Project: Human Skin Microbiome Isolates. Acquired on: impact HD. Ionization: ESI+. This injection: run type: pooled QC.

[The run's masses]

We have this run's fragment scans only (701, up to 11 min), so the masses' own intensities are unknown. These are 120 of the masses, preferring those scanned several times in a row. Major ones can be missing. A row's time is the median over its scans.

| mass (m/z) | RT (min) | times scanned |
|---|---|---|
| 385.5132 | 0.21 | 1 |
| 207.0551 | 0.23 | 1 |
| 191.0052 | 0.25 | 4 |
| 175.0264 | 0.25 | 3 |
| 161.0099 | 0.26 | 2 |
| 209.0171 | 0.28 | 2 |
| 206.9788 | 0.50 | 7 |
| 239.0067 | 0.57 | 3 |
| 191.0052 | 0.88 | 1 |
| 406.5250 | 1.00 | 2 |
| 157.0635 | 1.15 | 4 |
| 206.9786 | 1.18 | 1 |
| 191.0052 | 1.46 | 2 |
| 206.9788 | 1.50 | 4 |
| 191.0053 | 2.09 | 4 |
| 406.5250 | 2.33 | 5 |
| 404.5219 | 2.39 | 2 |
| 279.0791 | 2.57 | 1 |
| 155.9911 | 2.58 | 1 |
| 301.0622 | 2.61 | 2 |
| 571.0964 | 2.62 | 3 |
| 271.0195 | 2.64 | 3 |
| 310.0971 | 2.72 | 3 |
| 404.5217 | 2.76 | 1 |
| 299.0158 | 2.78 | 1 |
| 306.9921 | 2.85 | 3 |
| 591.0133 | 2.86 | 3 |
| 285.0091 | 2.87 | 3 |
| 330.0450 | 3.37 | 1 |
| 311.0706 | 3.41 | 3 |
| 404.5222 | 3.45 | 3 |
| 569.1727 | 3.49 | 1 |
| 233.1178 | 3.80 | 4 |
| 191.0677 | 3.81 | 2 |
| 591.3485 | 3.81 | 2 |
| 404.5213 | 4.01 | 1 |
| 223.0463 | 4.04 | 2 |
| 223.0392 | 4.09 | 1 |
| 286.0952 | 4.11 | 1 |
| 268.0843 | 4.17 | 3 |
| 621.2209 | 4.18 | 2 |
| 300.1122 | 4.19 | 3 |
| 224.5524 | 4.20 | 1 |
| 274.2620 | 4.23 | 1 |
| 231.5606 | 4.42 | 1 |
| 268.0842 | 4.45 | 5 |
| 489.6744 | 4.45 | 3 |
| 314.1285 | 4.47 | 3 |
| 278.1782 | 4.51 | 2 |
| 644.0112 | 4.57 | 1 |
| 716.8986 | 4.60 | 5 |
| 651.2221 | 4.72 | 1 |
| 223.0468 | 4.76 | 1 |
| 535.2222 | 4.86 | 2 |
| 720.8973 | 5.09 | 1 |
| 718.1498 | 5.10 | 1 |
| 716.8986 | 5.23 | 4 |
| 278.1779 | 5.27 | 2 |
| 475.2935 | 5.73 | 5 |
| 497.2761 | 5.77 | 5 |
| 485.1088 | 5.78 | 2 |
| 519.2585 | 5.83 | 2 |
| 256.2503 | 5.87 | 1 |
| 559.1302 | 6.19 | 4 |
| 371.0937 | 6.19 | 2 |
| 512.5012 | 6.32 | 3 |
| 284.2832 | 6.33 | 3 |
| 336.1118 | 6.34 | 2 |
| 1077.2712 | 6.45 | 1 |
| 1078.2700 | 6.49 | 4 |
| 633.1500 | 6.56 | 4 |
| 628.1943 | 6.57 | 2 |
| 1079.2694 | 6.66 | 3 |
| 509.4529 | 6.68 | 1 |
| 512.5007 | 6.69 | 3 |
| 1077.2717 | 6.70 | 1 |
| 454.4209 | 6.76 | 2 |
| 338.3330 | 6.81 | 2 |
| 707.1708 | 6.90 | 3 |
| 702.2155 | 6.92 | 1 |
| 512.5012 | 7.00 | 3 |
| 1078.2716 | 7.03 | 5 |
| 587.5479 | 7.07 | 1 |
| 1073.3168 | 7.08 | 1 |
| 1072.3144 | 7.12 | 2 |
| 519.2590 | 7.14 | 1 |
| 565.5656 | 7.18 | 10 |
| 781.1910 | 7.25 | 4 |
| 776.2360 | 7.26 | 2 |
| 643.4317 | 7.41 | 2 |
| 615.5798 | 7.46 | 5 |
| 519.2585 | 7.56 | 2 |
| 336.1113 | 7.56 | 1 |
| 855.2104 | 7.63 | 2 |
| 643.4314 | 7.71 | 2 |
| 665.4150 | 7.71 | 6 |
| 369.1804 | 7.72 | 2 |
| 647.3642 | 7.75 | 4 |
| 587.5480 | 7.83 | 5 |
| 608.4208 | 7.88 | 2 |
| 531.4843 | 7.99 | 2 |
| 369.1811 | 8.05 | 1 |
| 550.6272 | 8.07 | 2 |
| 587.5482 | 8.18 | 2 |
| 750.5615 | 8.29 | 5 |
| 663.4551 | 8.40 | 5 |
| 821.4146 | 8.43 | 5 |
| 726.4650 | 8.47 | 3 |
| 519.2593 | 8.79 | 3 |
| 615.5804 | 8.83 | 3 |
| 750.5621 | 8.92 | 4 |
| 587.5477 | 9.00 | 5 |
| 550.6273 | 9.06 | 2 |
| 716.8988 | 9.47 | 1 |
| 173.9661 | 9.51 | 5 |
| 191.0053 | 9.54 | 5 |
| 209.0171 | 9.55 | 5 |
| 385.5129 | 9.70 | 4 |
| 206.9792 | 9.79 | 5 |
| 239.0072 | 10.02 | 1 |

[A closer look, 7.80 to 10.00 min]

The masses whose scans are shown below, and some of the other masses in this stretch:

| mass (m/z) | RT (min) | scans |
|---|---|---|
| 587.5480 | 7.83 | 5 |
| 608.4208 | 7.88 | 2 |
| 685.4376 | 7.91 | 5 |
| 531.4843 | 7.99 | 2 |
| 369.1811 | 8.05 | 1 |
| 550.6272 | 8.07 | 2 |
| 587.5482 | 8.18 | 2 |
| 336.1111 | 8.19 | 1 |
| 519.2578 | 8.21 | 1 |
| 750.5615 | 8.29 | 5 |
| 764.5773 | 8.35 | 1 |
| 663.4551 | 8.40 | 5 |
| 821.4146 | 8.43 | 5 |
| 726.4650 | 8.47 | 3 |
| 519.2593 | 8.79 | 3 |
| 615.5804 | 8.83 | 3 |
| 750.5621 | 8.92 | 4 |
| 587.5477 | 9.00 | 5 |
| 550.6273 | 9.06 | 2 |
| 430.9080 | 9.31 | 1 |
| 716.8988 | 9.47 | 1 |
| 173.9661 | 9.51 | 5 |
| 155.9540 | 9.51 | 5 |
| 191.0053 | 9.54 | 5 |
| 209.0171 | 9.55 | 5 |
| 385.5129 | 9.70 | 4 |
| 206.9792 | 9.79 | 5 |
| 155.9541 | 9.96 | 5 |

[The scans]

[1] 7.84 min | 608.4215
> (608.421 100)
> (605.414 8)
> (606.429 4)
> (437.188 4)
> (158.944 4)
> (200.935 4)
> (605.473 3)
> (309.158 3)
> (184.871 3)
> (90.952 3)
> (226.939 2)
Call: Ion formula probably C31H64NO6P2+. This scan alone may not settle the call.

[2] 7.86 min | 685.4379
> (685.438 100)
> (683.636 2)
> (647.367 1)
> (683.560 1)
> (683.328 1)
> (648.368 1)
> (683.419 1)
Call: The ion is C42H63NaO4P+. Another ion of the same compound would help confirm this.

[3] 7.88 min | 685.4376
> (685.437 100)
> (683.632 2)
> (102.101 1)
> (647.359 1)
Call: The ion is C42H63NaO4P+. Another ion of the same compound would help confirm this.

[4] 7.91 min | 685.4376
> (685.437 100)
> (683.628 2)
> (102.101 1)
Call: The ion is C42H63NaO4P+. Another ion of the same compound would help confirm this.

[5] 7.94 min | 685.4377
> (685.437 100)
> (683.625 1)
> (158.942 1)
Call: The ion is C42H63NaO4P+. Another ion of the same compound would help confirm this.

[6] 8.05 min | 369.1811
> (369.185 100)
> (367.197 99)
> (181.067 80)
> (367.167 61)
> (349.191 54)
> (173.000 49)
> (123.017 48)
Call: Ion formula probably C21H25N2O4+.

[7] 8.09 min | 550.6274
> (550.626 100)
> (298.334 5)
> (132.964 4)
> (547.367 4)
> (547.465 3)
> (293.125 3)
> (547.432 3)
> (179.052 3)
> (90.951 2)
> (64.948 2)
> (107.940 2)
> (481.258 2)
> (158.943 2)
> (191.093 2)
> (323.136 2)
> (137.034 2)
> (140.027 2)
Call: Reads as inorganic or metal-containing ion. This scan alone may not settle the call.

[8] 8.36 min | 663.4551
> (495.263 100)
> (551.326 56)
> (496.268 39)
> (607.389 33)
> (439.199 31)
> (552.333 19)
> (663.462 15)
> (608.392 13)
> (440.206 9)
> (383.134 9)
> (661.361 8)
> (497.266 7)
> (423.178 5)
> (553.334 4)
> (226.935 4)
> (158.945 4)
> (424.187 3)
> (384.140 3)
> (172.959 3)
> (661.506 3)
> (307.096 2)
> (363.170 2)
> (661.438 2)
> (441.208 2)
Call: The ion is C42H64O4P+. This scan alone may not settle the call.

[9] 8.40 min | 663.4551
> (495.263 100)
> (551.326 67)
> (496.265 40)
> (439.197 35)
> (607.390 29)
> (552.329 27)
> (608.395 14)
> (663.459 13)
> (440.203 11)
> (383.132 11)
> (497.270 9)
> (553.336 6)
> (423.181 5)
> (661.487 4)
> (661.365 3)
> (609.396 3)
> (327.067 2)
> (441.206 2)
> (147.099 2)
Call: The ion is C42H64O4P+. This scan alone may not settle the call.

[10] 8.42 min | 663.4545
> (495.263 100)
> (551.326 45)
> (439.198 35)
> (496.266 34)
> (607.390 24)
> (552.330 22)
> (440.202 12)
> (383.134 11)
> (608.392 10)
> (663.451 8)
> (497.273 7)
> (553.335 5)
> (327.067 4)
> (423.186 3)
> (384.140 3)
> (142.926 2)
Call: The ion is C42H64O4P+. This scan alone may not settle the call.

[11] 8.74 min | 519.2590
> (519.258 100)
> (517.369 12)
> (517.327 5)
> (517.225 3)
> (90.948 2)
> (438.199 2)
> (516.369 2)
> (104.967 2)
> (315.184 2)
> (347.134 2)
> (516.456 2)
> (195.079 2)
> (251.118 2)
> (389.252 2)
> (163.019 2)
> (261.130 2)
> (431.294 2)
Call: Ion formula probably C27H34F3N4O3+.

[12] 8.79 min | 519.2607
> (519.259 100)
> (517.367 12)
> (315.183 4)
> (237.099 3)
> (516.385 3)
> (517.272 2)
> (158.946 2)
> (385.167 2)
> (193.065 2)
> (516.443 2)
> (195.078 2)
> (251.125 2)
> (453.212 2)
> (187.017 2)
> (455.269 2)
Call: Ion formula probably C27H34F3N4O3+. This scan alone may not settle the call.

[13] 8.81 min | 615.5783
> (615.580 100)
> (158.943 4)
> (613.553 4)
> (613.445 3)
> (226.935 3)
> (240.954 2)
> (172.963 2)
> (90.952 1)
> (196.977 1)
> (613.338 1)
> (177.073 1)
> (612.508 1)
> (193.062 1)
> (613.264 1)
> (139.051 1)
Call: Reads as inorganic or metal-containing ion.

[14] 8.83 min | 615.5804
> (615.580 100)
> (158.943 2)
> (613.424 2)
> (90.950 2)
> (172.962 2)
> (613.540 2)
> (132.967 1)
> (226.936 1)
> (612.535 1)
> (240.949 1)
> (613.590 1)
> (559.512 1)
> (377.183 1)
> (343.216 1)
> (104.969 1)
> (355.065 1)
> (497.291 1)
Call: Reads as inorganic or metal-containing ion.

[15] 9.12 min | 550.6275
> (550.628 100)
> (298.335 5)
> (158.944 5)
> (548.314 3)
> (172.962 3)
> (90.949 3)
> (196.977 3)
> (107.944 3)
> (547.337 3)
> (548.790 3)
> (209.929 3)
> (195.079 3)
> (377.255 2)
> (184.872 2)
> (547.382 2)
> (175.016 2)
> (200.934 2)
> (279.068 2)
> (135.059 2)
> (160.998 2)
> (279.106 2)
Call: Reads as inorganic or metal-containing ion. This scan alone may not settle the call.

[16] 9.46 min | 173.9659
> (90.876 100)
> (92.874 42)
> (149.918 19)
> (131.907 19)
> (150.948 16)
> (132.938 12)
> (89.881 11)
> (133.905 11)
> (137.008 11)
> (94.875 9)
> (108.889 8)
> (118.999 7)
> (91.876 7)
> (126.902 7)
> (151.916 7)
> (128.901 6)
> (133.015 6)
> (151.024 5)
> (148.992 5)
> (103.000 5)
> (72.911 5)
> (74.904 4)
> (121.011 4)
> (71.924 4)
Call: Reads as inorganic or metal-containing ion.

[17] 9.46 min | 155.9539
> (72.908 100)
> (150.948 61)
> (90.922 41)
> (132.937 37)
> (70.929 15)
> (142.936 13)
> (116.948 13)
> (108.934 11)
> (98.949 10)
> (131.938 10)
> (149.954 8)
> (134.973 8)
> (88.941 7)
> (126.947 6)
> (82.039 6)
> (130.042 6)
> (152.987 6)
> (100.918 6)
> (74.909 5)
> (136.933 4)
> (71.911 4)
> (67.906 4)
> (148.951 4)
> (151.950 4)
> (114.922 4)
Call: Reads as inorganic or metal-containing ion.

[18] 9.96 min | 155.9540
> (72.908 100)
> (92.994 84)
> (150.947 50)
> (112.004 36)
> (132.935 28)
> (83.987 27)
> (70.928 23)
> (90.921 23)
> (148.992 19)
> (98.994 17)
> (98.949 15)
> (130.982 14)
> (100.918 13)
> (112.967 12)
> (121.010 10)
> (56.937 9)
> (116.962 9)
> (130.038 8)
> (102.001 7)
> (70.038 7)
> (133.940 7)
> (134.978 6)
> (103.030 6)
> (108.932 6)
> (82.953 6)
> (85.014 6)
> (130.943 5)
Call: Reads as inorganic or metal-containing ion.

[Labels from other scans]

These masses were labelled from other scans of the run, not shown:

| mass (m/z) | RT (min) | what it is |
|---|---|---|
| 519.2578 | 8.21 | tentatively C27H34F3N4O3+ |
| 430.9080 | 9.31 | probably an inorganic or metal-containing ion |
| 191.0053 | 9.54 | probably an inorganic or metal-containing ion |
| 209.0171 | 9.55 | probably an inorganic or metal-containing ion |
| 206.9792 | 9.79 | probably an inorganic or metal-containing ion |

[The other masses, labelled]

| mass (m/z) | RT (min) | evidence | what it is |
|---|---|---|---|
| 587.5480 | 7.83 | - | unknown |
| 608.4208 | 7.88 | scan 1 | tentatively C31H64NO6P2+ |
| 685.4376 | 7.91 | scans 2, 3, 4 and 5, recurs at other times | probably C42H63NaO4P+ (perhaps background, or a peak's tail) |
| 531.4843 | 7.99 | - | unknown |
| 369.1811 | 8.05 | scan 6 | tentatively C21H25N2O4+ |
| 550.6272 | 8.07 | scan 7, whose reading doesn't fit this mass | unknown |
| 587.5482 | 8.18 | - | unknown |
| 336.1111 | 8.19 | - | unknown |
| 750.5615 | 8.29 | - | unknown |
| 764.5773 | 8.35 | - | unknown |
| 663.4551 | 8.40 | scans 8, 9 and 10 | probably C42H64O4P+ |
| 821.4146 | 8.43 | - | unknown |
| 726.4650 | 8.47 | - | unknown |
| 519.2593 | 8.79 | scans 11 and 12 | tentatively C27H34F3N4O3+ |
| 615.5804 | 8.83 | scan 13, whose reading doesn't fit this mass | unknown |
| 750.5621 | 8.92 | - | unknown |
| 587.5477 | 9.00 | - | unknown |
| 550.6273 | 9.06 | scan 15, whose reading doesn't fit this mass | unknown |
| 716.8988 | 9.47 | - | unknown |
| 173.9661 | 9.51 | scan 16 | probably an inorganic or metal-containing ion |
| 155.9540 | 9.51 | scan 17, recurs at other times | probably an inorganic or metal-containing ion (perhaps background, or a peak's tail) |
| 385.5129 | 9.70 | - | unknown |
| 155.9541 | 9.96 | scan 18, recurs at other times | probably an inorganic or metal-containing ion (perhaps background, or a peak's tail) |